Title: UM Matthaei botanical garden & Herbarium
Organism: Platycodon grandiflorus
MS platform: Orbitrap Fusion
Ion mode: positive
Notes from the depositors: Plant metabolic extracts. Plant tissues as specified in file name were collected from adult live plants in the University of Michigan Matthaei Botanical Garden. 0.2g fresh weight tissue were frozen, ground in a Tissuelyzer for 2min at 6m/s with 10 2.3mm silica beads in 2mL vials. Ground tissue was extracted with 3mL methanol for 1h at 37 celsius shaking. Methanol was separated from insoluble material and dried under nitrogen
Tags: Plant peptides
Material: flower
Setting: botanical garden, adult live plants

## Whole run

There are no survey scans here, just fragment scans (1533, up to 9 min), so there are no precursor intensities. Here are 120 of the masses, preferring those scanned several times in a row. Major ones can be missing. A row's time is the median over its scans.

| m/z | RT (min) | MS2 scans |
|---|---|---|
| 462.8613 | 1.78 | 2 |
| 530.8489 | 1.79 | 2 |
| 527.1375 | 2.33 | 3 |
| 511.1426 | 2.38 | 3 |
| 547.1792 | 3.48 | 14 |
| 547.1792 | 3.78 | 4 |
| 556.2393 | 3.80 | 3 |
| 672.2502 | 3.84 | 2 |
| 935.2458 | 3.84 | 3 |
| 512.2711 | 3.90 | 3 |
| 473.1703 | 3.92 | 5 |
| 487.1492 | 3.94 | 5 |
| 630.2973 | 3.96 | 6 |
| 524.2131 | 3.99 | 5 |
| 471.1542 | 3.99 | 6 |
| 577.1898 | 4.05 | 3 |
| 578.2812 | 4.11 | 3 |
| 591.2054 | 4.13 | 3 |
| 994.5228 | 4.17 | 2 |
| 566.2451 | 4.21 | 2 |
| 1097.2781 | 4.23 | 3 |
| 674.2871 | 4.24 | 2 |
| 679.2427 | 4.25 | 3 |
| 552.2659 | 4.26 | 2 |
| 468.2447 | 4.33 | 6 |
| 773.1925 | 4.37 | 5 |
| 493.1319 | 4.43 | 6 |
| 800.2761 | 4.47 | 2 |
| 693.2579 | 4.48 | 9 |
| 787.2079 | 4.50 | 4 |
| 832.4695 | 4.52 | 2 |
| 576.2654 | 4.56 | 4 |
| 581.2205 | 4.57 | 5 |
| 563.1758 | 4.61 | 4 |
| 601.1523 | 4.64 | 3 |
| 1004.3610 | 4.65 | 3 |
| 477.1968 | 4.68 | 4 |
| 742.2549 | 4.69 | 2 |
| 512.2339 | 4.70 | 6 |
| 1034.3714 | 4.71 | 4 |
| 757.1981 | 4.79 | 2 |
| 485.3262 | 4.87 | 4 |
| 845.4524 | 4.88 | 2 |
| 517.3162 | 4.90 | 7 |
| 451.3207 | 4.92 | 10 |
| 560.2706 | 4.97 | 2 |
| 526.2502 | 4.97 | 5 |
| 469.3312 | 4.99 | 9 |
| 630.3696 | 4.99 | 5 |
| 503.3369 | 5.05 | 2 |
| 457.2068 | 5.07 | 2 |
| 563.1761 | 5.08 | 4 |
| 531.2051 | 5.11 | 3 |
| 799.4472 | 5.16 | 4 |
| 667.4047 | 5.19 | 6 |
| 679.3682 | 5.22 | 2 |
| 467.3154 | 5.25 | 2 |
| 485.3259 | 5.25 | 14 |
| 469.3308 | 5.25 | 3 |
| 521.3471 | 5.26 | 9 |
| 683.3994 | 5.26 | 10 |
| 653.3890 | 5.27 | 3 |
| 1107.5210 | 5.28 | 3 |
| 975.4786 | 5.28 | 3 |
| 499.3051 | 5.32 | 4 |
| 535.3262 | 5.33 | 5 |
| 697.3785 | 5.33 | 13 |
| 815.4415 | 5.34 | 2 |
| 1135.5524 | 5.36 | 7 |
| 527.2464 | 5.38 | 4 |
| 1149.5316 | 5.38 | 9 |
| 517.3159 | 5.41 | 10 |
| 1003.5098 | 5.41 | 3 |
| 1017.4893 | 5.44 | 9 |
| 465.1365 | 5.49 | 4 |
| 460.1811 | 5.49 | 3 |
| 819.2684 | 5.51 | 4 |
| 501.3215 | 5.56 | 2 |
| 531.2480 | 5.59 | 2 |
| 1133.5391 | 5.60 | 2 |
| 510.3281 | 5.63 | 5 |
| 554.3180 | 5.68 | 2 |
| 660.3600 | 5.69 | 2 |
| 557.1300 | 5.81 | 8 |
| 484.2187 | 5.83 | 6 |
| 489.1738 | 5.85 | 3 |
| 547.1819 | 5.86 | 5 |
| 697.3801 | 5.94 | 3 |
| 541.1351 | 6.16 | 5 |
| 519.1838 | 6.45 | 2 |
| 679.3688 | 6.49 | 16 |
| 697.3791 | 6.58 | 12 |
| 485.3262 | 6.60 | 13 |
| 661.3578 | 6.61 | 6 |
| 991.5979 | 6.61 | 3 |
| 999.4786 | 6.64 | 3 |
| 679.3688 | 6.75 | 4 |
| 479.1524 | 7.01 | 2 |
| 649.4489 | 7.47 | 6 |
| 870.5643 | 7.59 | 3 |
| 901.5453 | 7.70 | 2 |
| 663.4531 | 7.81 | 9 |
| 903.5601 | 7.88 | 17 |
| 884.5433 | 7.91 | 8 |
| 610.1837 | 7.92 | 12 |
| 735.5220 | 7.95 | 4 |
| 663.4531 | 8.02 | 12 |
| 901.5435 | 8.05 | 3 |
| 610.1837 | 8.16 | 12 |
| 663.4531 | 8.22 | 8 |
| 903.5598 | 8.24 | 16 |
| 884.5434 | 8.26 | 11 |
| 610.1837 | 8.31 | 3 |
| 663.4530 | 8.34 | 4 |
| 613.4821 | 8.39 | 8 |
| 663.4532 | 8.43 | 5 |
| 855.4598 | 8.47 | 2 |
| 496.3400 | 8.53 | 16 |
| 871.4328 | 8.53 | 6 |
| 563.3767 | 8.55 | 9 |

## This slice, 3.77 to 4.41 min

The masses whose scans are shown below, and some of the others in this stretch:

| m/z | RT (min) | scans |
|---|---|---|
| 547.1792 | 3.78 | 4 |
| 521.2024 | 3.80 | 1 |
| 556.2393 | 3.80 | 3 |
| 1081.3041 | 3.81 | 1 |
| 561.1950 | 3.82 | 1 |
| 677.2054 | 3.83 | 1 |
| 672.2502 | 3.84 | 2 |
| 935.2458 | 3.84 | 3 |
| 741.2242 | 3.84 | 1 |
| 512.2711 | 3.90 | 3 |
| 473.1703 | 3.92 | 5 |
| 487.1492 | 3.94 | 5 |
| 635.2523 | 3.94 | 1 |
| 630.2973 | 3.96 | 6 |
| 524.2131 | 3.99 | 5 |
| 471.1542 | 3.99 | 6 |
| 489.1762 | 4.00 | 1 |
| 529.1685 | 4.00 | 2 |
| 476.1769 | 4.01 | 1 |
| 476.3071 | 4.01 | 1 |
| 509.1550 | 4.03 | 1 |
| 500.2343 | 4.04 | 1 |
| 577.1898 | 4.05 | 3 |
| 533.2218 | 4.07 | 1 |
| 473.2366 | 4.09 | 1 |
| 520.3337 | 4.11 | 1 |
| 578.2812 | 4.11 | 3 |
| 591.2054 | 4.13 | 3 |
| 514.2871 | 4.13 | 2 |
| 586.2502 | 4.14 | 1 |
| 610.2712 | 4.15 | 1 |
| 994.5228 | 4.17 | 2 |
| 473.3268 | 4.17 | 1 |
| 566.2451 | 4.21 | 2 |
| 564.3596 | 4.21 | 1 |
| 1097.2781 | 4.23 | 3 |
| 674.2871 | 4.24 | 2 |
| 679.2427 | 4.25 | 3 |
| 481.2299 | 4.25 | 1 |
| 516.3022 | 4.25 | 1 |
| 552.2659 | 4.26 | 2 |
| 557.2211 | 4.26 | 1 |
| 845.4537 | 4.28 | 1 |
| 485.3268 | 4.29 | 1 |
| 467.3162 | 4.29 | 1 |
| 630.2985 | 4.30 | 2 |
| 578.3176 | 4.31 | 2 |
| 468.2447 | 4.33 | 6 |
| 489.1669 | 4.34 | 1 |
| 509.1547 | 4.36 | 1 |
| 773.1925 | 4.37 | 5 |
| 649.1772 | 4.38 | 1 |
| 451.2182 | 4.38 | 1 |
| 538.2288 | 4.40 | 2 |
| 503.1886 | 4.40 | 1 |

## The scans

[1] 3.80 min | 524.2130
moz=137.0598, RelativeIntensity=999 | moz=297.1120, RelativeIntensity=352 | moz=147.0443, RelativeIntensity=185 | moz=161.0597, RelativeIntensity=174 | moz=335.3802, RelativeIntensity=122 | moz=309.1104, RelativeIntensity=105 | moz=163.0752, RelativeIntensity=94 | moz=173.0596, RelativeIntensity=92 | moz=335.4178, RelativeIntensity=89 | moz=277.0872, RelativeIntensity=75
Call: C25H34NO11+; most likely C25H30O11 as [M+NH4]+. No structure assigned. (p = 0.97).
Candidates for C25H30O11 [M+NH4]+, with the chance of each: COc1cc(C2Oc3c(OC4OC(CO)C(O)C(O)C4O)cc(C=CCO)cc3C2CO)ccc1O 6%; COc1cc(C2Oc3cc(C=CCO)ccc3OC2CO)ccc1OC1OC(CO)C(O)C(O)C1O (in silico) 4%; none of these 90%
Fragment ions: 137.0598 C8H9O2+; 147.0443 C9H7O2+; 161.0597 C10H9O2+; 163.0752 C10H11O2+; 173.0596 C11H9O2+; 277.0872 C18H13O3+; 297.1120 C18H17O4+

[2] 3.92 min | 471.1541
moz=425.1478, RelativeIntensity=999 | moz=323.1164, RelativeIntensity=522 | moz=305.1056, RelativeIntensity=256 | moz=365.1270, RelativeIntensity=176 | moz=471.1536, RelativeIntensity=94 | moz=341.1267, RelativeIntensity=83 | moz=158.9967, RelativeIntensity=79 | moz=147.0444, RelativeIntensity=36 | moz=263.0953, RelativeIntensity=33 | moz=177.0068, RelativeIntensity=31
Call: Precursor loses CH2O2 to 425.1478. Ranked ion formulas (unconfirmed): C19H27N4O8S+ 0.16.

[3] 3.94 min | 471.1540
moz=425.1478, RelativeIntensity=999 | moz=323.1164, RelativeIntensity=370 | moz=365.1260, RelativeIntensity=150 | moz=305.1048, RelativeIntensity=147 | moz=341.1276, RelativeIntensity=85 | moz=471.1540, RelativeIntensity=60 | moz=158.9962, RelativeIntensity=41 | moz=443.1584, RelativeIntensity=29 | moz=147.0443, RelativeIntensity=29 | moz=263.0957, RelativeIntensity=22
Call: Precursor loses CH2O2 to 425.1478. Ranked ion formulas (unconfirmed): C18H31O12S+ 0.21; C19H27N4O8S+ 0.12.

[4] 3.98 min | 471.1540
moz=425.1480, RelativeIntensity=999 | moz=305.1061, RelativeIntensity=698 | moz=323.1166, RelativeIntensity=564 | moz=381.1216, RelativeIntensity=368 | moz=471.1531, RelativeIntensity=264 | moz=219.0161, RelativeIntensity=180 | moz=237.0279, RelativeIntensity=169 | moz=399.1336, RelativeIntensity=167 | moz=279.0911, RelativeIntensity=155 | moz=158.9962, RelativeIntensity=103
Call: Precursor loses CH2O2 to 425.1480. Ranked ion formulas (unconfirmed): C19H27N4O8S+ 0.10.

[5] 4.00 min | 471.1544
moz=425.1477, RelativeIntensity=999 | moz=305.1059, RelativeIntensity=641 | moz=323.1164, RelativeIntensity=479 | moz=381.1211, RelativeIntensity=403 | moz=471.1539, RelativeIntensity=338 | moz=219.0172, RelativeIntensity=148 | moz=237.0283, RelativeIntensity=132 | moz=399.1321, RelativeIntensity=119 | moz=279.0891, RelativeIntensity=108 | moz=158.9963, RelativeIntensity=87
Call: Precursor loses CH2O2 to 425.1477. Ranked ion formulas (unconfirmed): C18H33O10P2+ 0.30.

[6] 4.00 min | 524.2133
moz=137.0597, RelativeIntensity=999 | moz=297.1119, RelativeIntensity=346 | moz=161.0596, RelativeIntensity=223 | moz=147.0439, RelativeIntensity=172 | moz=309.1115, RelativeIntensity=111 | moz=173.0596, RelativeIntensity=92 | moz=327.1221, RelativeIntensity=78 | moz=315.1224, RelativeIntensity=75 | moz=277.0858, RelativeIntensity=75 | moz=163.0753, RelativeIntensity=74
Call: C25H34NO11+; most likely C25H30O11 as [M+NH4]+. No structure assigned. (p = 0.99).
Candidates for C25H30O11 [M+NH4]+, with the chance of each: COc1cc(C2Oc3c(OC4OC(CO)C(O)C(O)C4O)cc(C=CCO)cc3C2CO)ccc1O 6%; COc1cc(C2Oc3cc(C=CCO)ccc3OC2CO)ccc1OC1OC(CO)C(O)C(O)C1O (in silico) 4%; none of these 90%
Fragment ions: 137.0597 C8H9O2+; 147.0439 C9H7O2+; 161.0596 C10H9O2+; 163.0753 C10H11O2+; 173.0596 C11H9O2+; 277.0858 C18H13O3+; 297.1119 C18H17O4+; 315.1224 C18H19O5+; 327.1221 C19H19O5+

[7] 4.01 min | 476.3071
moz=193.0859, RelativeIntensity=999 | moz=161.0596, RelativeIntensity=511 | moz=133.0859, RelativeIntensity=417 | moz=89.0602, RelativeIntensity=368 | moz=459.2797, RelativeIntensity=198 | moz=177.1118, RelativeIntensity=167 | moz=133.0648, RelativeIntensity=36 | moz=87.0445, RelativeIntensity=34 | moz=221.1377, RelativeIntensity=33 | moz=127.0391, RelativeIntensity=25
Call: [M+NH4]+ of C20H42O11, probably decaethylene glycol, OCCOCCOCCOCCOCCOCCOCCOCCOCCOCCO. (p = 0.83).
Candidates for C20H42O11 [M+NH4]+, with the chance of each: decaethylene glycol, OCCOCCOCCOCCOCCOCCOCCOCCOCCOCCO 83%; none of these 17%
Fragment ions: 89.0602 C4H9O2+ (piece *CCOCCO); 133.0859 C6H13O3+ (piece *CCOCCOCCO); 161.0596 C10H9O2+; 177.1118 C8H17O4+ (piece *CCOCCOCCOCCO); 193.0859 C11H13O3+; 459.2797 C20H43O11+

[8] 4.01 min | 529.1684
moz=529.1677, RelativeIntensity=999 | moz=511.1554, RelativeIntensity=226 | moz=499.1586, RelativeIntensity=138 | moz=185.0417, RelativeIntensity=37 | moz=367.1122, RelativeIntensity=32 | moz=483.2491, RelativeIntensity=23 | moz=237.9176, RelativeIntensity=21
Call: This mass peaks at the same time as that of scan 1, and the two masses fit one molecule, C25H30O11, as [M+NH4]+ there and [M+Na]+ here. So this ion is probably C25H30NaO11+.
Fragment ions: 185.0417 C6H10NaO5+; 499.1586 C24H28NaO10+; 511.1554 C25H28NaO10+; 529.1677 precursor

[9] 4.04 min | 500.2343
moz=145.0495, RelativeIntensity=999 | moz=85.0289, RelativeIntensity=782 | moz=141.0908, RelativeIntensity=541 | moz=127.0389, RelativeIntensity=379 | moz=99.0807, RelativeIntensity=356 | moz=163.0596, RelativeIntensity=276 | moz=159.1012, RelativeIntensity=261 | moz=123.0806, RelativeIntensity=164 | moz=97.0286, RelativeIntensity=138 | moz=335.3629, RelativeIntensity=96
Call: Tentative composition C20H38NO13+. (p = 0.86).
Fragment ions: 85.0289 C4H5O2+; 97.0286 C5H5O2+; 99.0807 C6H11O+; 123.0806 C8H11O+; 127.0389 C6H7O3+; 141.0908 C8H13O2+; 145.0495 C6H9O4+; 159.1012 C8H15O3+; 163.0596 C6H11O5+

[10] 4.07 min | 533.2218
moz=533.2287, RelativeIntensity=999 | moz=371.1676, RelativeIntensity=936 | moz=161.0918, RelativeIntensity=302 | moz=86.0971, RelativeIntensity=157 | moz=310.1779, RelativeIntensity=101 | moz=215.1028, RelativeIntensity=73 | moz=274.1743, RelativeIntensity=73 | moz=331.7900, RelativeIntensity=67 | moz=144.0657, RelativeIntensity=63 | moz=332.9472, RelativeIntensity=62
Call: Precursor loses C6H10O5 to 371.1676. By mass alone: 161.0918 C6H13N2O3+, 144.0657 C6H10NO3+, 86.0971 C5H12N+. Possible markers: 86.0971 (leucine or isoleucine immonium).

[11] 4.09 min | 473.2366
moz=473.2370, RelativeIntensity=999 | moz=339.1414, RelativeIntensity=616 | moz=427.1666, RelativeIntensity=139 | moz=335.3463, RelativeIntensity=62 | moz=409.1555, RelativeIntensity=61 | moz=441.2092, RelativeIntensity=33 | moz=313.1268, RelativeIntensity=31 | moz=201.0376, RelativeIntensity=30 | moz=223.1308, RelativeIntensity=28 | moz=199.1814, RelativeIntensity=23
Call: C21H38NaO10+; most likely C21H38O10 as [M+Na]+. No structure assigned. (p = 0.94).
Fragment ions: 201.0376 C6H10NaO6+; 223.1308 C11H20NaO3+; 313.1268 C13H22NaO7+; 339.1414 C15H24NaO7+; 441.2092 C20H34NaO9+; 473.2370 precursor

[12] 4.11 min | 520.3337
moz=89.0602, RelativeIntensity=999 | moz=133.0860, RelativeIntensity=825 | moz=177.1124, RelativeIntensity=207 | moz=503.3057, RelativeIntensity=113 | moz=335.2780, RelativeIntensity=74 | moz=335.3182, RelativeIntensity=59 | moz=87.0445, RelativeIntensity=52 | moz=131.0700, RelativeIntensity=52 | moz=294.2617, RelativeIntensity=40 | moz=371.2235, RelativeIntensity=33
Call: Level 3: C22H46O12 | [M+NH4]+ | undecaethylene glycol or isomer | C(COCCOCCOCCO)OCCOCCOCCOCCOCCOCCOCCO.
Fragment ions: 87.0445 C4H7O2+; 89.0602 C4H9O2+; 131.0700 C6H11O3+; 133.0860 C6H13O3+; 177.1124 C8H17O4+; 503.3057 C22H47O12+

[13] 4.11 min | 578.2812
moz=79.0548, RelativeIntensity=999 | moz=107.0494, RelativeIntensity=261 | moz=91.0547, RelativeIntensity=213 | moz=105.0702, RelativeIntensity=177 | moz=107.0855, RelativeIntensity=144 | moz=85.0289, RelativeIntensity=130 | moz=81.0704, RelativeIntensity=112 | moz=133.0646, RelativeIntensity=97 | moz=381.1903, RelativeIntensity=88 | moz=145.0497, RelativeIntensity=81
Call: C26H44NO13+; most likely C26H40O13 as [M+NH4]+. No structure assigned. (p = 0.99).
Fragment ions: 79.0548 C6H7+; 81.0704 C6H9+; 85.0289 C4H5O2+; 91.0547 C7H7+; 105.0702 C8H9+; 107.0494 C7H7O+; 107.0855 C8H11+; 133.0646 C9H9O+; 145.0497 C6H9O4+; 381.1903 C20H29O7+

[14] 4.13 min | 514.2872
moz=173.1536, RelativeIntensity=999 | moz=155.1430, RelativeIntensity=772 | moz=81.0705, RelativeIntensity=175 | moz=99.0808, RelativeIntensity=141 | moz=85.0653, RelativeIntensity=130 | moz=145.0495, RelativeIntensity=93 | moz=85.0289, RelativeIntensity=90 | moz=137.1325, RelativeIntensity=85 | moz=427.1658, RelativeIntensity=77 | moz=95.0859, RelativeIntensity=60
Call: C22H44NO12+; most likely C22H40O12 as [M+NH4]+. No structure assigned. (p = 0.99).
Fragment ions: 81.0705 C6H9+; 85.0289 C4H5O2+; 85.0653 C5H9O+; 95.0859 C7H11+; 99.0808 C6H11O+; 137.1325 C10H17+; 145.0495 C6H9O4+; 155.1430 C10H19O+; 173.1536 C10H21O2+

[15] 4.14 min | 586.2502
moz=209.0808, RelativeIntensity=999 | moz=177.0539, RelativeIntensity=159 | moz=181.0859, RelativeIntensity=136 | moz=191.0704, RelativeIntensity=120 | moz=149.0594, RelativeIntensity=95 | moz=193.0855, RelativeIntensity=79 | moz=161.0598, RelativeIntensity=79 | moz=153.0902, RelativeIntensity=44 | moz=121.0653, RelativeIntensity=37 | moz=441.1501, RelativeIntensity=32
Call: [M+NH4]+ of C27H36O13; a weak lead is Citrusin B, COc1cc(C(O)C(CO)Oc2c(OC)cc(C=CCO)cc2OC)ccc1OC1OC(CO)C(O)C(O)C1O or something close to it. (p = 0.52).
Candidates for C27H36O13 [M+NH4]+, with the chance of each: Citrusin B, COc1cc(C(O)C(CO)Oc2c(OC)cc(C=CCO)cc2OC)ccc1OC1OC(CO)C(O)C(O)C1O 30%; Guaiacylglycerol beta-sinapyl ether 7-O-glucoside, COc1cc(C(OC2OC(CO)C(O)C(O)C2O)C(CO)Oc2c(OC)cc(C=CCO)cc2OC)ccc1O 11%; COc1cc(C(O)C(CO)Oc2c(OC)cc(C=CCOC3OC(CO)C(O)C(O)C3O)cc2OC)ccc1O 3%; none of these 56%
Fragment ions: 149.0594 C9H9O2+; 153.0902 C9H13O2+; 161.0598 C10H9O2+; 177.0539 C10H9O3+; 181.0859 C10H13O3+; 191.0704 C11H11O3+; 193.0855 C11H13O3+; 209.0808 C11H13O4+

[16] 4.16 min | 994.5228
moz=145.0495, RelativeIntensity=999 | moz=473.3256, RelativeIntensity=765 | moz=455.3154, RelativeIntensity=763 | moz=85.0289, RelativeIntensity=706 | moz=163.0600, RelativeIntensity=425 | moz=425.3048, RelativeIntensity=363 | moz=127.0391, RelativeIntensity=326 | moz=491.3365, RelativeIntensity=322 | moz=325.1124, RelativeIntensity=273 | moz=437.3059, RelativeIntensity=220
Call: C47H80NO21+; most likely C47H76O21 as [M+NH4]+. No structure assigned. (p = 0.98).
Fragment ions: 85.0289 C4H5O2+; 127.0391 C6H7O3+; 145.0495 C6H9O4+; 163.0600 C6H11O5+; 325.1124 C12H21O10+; 425.3048 C28H41O3+; 437.3059 C29H41O3+; 455.3154 C29H43O4+; 473.3256 C29H45O5+; 491.3365 C29H47O6+

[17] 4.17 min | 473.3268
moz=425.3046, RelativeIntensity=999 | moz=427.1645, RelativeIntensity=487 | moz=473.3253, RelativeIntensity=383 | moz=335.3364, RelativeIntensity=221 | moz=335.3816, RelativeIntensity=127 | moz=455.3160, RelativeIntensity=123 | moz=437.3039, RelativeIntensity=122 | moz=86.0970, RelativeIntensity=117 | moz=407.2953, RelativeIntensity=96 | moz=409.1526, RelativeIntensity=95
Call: Precursor loses H2O to 455.3160. By mass alone: 86.0970 C5H12N+.

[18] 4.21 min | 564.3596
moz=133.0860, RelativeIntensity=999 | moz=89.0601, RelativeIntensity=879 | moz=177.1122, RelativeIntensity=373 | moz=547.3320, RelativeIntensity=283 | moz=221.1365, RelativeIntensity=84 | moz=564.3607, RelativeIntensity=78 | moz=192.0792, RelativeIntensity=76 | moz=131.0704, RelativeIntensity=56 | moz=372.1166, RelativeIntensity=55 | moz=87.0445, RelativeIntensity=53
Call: Formula C24H50O13, ion [M+NH4]+. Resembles dodecaethylene glycol (O(CCOCCOCCOCCO)CCOCCOCCOCCOCCOCCOCCOCCO) but not peak for peak; possibly an isomer.
Fragment ions: 87.0445 C4H7O2+; 89.0601 C4H9O2+; 131.0704 C6H11O3+; 133.0860 C6H13O3+; 177.1122 C8H17O4+; 547.3320 C24H51O13+; 564.3607 precursor

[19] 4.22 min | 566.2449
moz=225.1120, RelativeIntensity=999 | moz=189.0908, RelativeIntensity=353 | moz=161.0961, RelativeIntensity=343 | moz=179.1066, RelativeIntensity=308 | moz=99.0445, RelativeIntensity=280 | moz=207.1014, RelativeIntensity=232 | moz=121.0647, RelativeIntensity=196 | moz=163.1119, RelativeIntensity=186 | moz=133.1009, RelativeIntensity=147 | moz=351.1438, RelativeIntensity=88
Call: C24H40NO14+; most likely C24H36O14 as [M+NH4]+. No structure assigned. (p = 0.95).
Fragment ions: 99.0445 C5H7O2+; 121.0647 C8H9O+; 133.1009 C10H13+; 161.0961 C11H13O+; 163.1119 C11H15O+; 179.1066 C11H15O2+; 189.0908 C12H13O2+; 207.1014 C12H15O3+; 225.1120 C12H17O4+

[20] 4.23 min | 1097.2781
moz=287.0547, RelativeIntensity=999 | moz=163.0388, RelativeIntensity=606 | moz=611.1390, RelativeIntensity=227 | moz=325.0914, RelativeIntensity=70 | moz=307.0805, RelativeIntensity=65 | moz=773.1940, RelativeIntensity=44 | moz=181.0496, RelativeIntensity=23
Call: C51H53O27+; most likely C51H52O27 as [M+H]+. No structure assigned. (p = 0.89). Likely class: Flavonoids.
Fragment ions: 163.0388 C9H7O3+; 287.0547 C15H11O6+; 307.0805 C15H15O7+; 325.0914 C15H17O8+; 611.1390 C30H27O14+; 773.1940 C36H37O19+

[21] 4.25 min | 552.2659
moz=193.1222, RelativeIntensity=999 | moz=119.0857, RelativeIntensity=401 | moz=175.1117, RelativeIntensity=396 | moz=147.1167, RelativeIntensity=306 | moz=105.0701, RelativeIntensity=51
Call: C24H42NO13+; most likely C24H38O13 as [M+NH4]+. No structure assigned. (p = 0.99).
Fragment ions: 105.0701 C8H9+; 119.0857 C9H11+; 147.1167 C11H15+; 175.1117 C12H15O+; 193.1222 C12H17O2+

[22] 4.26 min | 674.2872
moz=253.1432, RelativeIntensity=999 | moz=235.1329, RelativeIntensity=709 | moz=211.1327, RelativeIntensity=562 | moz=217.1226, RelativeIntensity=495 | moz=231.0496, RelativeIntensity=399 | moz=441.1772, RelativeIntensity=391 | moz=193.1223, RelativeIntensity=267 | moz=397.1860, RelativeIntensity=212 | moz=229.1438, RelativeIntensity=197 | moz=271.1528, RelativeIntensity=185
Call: No annotation.

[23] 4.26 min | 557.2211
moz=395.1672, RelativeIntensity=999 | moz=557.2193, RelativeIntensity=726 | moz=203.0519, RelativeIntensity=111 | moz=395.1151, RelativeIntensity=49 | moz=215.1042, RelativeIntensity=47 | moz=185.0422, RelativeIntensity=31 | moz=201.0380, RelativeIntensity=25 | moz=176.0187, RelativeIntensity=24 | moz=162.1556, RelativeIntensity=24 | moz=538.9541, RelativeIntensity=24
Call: Elutes with scan 21, and the two masses fit one molecule, C24H38O13, as [M+NH4]+ there and [M+Na]+ here. The ion is then C24H38NaO13+.
Fragment ions: 203.0519 C6H12NaO6+; 215.1042 C12H16NaO2+; 395.1151 C13H24NaO12+; 395.1672 C18H28NaO8+; 557.2193 precursor

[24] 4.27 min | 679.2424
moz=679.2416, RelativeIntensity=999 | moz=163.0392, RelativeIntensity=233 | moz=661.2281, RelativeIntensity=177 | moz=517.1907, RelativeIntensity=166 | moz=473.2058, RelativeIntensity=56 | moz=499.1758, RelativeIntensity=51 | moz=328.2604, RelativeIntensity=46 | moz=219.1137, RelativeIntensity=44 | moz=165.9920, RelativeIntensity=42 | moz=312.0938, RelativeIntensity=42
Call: Tentative composition C32H40NO15+. What was isolated is the M+1 isotope of that ion. (p = 0.62)

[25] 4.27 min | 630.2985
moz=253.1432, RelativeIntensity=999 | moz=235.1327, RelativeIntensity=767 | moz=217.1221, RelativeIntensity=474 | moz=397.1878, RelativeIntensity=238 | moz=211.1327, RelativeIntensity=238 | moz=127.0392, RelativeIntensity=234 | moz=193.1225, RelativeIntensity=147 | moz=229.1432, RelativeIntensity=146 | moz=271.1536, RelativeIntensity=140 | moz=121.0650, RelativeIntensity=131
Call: C26H48NO16+; most likely C26H44O16 as [M+NH4]+. No structure assigned. (p = 0.96).
Fragment ions: 121.0650 C8H9O+; 127.0392 C6H7O3+; 193.1225 C12H17O2+; 211.1327 C12H19O3+; 217.1221 C14H17O2+; 229.1432 C12H21O4+; 235.1327 C14H19O3+; 253.1432 C14H21O4+; 271.1536 C14H23O5+

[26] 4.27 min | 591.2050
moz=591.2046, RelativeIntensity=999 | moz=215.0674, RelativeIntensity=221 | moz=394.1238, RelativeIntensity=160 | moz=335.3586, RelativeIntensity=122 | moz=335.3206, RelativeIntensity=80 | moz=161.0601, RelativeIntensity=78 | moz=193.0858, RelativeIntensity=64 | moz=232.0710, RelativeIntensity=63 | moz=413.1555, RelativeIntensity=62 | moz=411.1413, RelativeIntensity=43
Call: Appears at about the same time as scan 15, and the two masses fit one molecule, C27H36O13, as [M+NH4]+ there and [M+Na]+ here. Going by this scan only: [M+Na]+ of C27H36O13; a weak lead is COc1cc(C(O)C(CO)Oc2c(OC)cc(C=CCOC3OC(CO)C(O)C(O)C3O)cc2OC)ccc1O or something close to it. (p = 0.52).
Candidates for C27H36O13 [M+Na]+, with the chance of each: COc1cc(C(O)C(CO)Oc2c(OC)cc(C=CCOC3OC(CO)C(O)C(O)C3O)cc2OC)ccc1O 32%; none of these 68%
Fragment ions: 161.0601 C10H9O2+; 193.0858 C11H13O3+; 215.0674 C11H12NaO3+; 232.0710 C11H13NaO4+•; 394.1238 C17H23NaO9+•; 411.1413 C21H24NaO7+; 413.1555 C21H26NaO7+; 591.2046 precursor

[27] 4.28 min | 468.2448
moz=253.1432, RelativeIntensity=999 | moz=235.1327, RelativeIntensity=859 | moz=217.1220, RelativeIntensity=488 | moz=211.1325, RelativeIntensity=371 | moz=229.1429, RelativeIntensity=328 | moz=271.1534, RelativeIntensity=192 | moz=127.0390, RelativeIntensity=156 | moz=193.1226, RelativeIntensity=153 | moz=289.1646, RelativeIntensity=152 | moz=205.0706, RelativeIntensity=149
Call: C20H38NO11+; most likely C20H34O11 as [M+NH4]+. No structure assigned. (p = 0.95).
Fragment ions: 127.0390 C6H7O3+; 193.1226 C12H17O2+; 205.0706 C8H13O6+; 211.1325 C12H19O3+; 217.1220 C14H17O2+; 229.1429 C12H21O4+; 235.1327 C14H19O3+; 253.1432 C14H21O4+; 271.1534 C14H23O5+; 289.1646 C14H25O6+

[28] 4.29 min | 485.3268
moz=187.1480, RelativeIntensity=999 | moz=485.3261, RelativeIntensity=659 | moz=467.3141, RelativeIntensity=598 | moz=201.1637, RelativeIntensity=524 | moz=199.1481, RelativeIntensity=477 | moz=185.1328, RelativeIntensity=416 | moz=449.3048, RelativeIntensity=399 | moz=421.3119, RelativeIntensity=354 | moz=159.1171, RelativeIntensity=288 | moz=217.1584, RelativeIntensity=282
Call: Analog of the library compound (C=C(C)C1CCC2(C(=O)O)CCC3(C)C(CCC4C5(C)CCC(=O)C(C)(C)C5C(O)CC43C)C12); mass difference +13.9793, +O -H2. Likely C30H44O5, observed as [M+H]+. The formula is firmer than the structure.
Fragment ions: 159.1171 C12H15+; 185.1328 C14H17+; 187.1480 C14H19+; 199.1481 C15H19+; 201.1637 C15H21+; 217.1584 C15H21O+; 421.3119 C29H41O2+; 449.3048 C30H41O3+; 467.3141 C30H43O4+; 485.3261 precursor

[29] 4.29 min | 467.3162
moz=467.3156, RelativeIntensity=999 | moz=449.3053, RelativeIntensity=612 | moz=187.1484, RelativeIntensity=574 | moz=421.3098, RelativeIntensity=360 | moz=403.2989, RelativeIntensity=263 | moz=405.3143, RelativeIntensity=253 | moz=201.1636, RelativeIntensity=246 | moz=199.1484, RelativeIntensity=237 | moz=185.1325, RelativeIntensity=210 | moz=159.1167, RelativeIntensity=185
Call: Appears at about the same time as scan 28, and together they fit one molecule, C30H44O5, as [M+H]+ there and [M+H-H2O]+ here. So this ion is probably C30H43O4+.
Fragment ions: 159.1167 C12H15+; 185.1325 C14H17+; 187.1484 C14H19+; 199.1484 C15H19+; 201.1636 C15H21+; 403.2989 C29H39O+; 405.3143 C29H41O+; 421.3098 C29H41O2+; 449.3053 C30H41O3+; 467.3156 precursor

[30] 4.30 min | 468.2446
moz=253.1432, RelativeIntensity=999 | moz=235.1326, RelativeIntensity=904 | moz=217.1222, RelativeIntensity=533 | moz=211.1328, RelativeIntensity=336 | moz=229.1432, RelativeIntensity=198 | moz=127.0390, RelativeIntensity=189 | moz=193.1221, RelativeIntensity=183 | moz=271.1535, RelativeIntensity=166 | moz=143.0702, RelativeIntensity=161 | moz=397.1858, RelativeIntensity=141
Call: C20H38NO11+; most likely C20H34O11 as [M+NH4]+. No structure assigned. (p = 0.97).
Fragment ions: 127.0390 C6H7O3+; 143.0702 C7H11O3+; 193.1221 C12H17O2+; 211.1328 C12H19O3+; 217.1222 C14H17O2+; 229.1432 C12H21O4+; 235.1326 C14H19O3+; 253.1432 C14H21O4+; 271.1535 C14H23O5+; 397.1858 C20H29O8+

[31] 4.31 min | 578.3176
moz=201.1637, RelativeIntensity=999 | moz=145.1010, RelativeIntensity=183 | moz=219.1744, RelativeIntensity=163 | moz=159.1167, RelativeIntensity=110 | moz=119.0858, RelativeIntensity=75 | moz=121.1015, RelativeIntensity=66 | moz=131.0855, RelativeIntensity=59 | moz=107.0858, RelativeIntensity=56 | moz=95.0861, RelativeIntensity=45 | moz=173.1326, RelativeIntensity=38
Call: C27H48NO12+; most likely C27H44O12 as [M+NH4]+. No structure assigned. (p = 0.99).
Fragment ions: 95.0861 C7H11+; 107.0858 C8H11+; 119.0858 C9H11+; 121.1015 C9H13+; 131.0855 C10H11+; 145.1010 C11H13+; 159.1167 C12H15+; 201.1637 C15H21+; 219.1744 C15H23O+

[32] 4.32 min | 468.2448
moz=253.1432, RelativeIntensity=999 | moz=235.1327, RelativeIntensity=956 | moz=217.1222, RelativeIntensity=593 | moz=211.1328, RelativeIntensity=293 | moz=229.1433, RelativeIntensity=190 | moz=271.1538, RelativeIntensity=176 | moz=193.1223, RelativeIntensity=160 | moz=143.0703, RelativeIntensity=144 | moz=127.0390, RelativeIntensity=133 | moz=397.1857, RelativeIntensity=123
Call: C20H38NO11+; most likely C20H34O11 as [M+NH4]+. No structure assigned. (p = 0.97).
Fragment ions: 127.0390 C6H7O3+; 143.0703 C7H11O3+; 193.1223 C12H17O2+; 211.1328 C12H19O3+; 217.1222 C14H17O2+; 229.1433 C12H21O4+; 235.1327 C14H19O3+; 253.1432 C14H21O4+; 271.1538 C14H23O5+; 397.1857 C20H29O8+

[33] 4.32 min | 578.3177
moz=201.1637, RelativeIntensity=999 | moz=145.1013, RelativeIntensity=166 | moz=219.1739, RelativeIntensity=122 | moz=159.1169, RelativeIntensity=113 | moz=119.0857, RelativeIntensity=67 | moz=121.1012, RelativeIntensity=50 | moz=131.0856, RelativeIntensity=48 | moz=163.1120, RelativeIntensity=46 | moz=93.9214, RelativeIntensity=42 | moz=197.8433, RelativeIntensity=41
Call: C27H48NO12+; most likely C27H44O12 as [M+NH4]+. No structure assigned. (p = 0.96).
Fragment ions: 119.0857 C9H11+; 121.1012 C9H13+; 131.0856 C10H11+; 145.1013 C11H13+; 159.1169 C12H15+; 163.1120 C11H15O+; 201.1637 C15H21+; 219.1739 C15H23O+

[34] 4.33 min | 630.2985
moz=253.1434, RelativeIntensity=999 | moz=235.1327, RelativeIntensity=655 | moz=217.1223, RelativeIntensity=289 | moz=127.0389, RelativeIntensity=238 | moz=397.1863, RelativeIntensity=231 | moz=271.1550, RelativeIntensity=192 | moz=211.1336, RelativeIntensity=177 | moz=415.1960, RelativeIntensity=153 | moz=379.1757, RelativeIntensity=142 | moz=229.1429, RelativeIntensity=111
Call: C26H48NO16+; most likely C26H44O16 as [M+NH4]+. No structure assigned. (p = 0.96).
Fragment ions: 127.0389 C6H7O3+; 211.1336 C12H19O3+; 217.1223 C14H17O2+; 229.1429 C12H21O4+; 235.1327 C14H19O3+; 253.1434 C14H21O4+; 271.1550 C14H23O5+

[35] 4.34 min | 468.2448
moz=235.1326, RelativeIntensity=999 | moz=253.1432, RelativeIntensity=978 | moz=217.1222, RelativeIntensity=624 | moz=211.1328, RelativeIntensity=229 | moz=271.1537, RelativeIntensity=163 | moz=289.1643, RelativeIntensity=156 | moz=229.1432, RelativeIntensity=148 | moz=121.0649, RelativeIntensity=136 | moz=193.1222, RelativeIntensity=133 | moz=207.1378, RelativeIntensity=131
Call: C20H38NO11+; most likely C20H34O11 as [M+NH4]+. No structure assigned. (p = 0.99).
Fragment ions: 121.0649 C8H9O+; 193.1222 C12H17O2+; 207.1378 C13H19O2+; 211.1328 C12H19O3+; 217.1222 C14H17O2+; 229.1432 C12H21O4+; 235.1326 C14H19O3+; 253.1432 C14H21O4+; 271.1537 C14H23O5+; 289.1643 C14H25O6+

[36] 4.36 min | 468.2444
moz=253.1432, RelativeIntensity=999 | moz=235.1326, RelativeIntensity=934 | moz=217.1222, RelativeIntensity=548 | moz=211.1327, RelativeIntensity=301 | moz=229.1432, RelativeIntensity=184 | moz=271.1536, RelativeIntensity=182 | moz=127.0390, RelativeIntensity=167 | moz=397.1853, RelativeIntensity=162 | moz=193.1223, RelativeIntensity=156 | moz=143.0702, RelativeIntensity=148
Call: C20H38NO11+; most likely C20H34O11 as [M+NH4]+. No structure assigned. (p = 0.97).
Fragment ions: 127.0390 C6H7O3+; 143.0702 C7H11O3+; 193.1223 C12H17O2+; 211.1327 C12H19O3+; 217.1222 C14H17O2+; 229.1432 C12H21O4+; 235.1326 C14H19O3+; 253.1432 C14H21O4+; 271.1536 C14H23O5+; 397.1853 C20H29O8+

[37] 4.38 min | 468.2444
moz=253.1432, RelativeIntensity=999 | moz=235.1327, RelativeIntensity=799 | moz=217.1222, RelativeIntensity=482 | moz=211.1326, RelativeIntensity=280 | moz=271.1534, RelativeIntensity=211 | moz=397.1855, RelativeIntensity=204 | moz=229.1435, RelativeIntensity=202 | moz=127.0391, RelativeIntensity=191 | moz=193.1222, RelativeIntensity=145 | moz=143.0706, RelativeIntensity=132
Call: C20H38NO11+; most likely C20H34O11 as [M+NH4]+. No structure assigned. (p = 0.95).
Fragment ions: 127.0391 C6H7O3+; 143.0706 C7H11O3+; 193.1222 C12H17O2+; 211.1326 C12H19O3+; 217.1222 C14H17O2+; 229.1435 C12H21O4+; 235.1327 C14H19O3+; 253.1432 C14H21O4+; 271.1534 C14H23O5+; 397.1855 C20H29O8+

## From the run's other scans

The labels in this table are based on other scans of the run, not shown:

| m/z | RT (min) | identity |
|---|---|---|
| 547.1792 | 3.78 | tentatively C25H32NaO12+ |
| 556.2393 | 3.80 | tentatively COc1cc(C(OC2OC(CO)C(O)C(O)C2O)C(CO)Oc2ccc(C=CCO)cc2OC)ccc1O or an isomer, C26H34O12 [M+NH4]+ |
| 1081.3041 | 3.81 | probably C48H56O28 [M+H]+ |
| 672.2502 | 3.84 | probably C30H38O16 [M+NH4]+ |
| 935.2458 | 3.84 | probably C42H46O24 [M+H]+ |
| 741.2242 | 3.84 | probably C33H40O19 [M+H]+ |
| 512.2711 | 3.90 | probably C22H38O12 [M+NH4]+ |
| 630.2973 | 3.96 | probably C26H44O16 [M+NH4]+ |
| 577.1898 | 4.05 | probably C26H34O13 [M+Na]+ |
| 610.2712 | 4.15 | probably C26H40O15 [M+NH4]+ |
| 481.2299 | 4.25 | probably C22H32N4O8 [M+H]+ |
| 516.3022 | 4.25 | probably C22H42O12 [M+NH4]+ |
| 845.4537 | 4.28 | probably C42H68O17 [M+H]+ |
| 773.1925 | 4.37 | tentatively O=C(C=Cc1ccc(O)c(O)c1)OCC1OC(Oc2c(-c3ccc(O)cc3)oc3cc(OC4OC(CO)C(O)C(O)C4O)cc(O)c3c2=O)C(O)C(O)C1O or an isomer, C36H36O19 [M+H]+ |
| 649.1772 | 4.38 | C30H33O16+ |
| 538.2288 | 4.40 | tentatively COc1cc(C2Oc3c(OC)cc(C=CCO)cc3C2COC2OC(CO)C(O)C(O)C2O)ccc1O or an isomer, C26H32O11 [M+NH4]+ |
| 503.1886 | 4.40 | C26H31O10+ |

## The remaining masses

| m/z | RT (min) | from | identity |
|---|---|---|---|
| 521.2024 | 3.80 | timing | probably [M+H-H2O]+ of the molecule that gives 556.2393 (C26H34O12) |
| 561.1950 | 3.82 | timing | probably [M+Na]+ of the molecule that gives 556.2393 (C26H34O12) |
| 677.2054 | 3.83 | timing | probably [M+Na]+ of the molecule that gives 672.2502 (C30H38O16) |
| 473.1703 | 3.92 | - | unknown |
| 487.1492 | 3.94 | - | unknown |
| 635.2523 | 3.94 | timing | probably [M+Na]+ of the molecule that gives 630.2973 (C26H44O16) |
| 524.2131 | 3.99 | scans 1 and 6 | probably C25H30O11 [M+NH4]+ |
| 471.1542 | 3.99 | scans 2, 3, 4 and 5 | unknown |
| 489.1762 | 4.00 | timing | probably [M+H-H2O]+ of the molecule that gives 524.2131 (C25H30O11) |
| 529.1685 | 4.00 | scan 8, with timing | probably [M+Na]+ of the molecule that gives 524.2131 (C25H30O11) |
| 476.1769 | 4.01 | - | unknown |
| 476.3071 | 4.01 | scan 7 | likely decaethylene glycol, C20H42O11 [M+NH4]+, usually a lab contaminant |
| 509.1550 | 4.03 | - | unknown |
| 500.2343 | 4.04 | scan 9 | tentatively C20H38NO13+ |
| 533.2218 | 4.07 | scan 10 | unknown |
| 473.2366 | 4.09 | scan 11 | probably C21H38O10 [M+Na]+ |
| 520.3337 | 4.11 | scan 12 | tentatively undecaethylene glycol or an isomer, C22H46O12 [M+NH4]+, usually a lab contaminant |
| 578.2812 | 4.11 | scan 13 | probably C26H40O13 [M+NH4]+ |
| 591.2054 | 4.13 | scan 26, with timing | tentatively COc1cc(C(O)C(CO)Oc2c(OC)cc(C=CCOC3OC(CO)C(O)C(O)C3O)cc2OC)ccc1O or an isomer, C27H36O13 [M+Na]+, though it may just be [M+Na]+ of the molecule that gives 586.2502 (tentatively Citrusin B or an isomer) |
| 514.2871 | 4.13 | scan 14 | probably C22H40O12 [M+NH4]+ |
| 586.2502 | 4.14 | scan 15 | tentatively Citrusin B or an isomer, C27H36O13 [M+NH4]+ |
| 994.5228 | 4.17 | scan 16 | probably C47H76O21 [M+NH4]+ |
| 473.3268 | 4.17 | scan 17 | unknown |
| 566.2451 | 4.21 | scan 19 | probably C24H36O14 [M+NH4]+ |
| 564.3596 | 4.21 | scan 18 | tentatively dodecaethylene glycol or an isomer, C24H50O13 [M+NH4]+, usually a lab contaminant |
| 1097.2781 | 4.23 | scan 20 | probably C51H52O27 [M+H]+ |
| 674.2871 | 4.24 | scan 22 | unknown |
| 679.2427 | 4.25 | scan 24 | perhaps an isotope peak of C32H40NO15+ |
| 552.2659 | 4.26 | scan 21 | probably C24H38O13 [M+NH4]+ |
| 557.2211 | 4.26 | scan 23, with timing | probably [M+Na]+ of the molecule that gives 552.2659 (C24H38O13) |
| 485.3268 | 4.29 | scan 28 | probably C30H44O5 [M+H]+ |
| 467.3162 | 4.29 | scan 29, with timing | probably [M+H-H2O]+ of the molecule that gives 485.3268 (C30H44O5) |
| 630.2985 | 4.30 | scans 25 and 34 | probably C26H44O16 [M+NH4]+ |
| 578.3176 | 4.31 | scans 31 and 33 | probably C27H44O12 [M+NH4]+ |
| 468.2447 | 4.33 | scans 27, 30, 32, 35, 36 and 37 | probably C20H34O11 [M+NH4]+ |
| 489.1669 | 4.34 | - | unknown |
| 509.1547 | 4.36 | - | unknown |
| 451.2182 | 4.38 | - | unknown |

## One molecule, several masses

- At 3.80 min, 3 masses probably come from one molecule, tentatively COc1cc(C(OC2OC(CO)C(O)C(O)C2O)C(CO)Oc2ccc(C=CCO)cc2OC)ccc1O or an isomer (C26H34O12): 556.2393 [M+NH4]+, 561.1950 [M+Na]+ and 521.2024 [M+H-H2O]+.
- At 3.84 min, 2 masses probably come from one molecule, C30H38O16: 672.2502 [M+NH4]+ and 677.2054 [M+Na]+.
- At 3.96 min, 2 masses probably come from one molecule, C26H44O16: 630.2973 [M+NH4]+ and 635.2523 [M+Na]+.
- At 3.99 min, 3 masses probably come from one molecule, C25H30O11: 524.2131 [M+NH4]+, 529.1685 [M+Na]+ and 489.1762 [M+H-H2O]+.
- At 4.26 min, 2 masses probably come from one molecule, C24H38O13: 552.2659 [M+NH4]+ and 557.2211 [M+Na]+.
- At 4.29 min, 2 masses probably come from one molecule, C30H44O5: 485.3268 [M+H]+ and 467.3162 [M+H-H2O]+.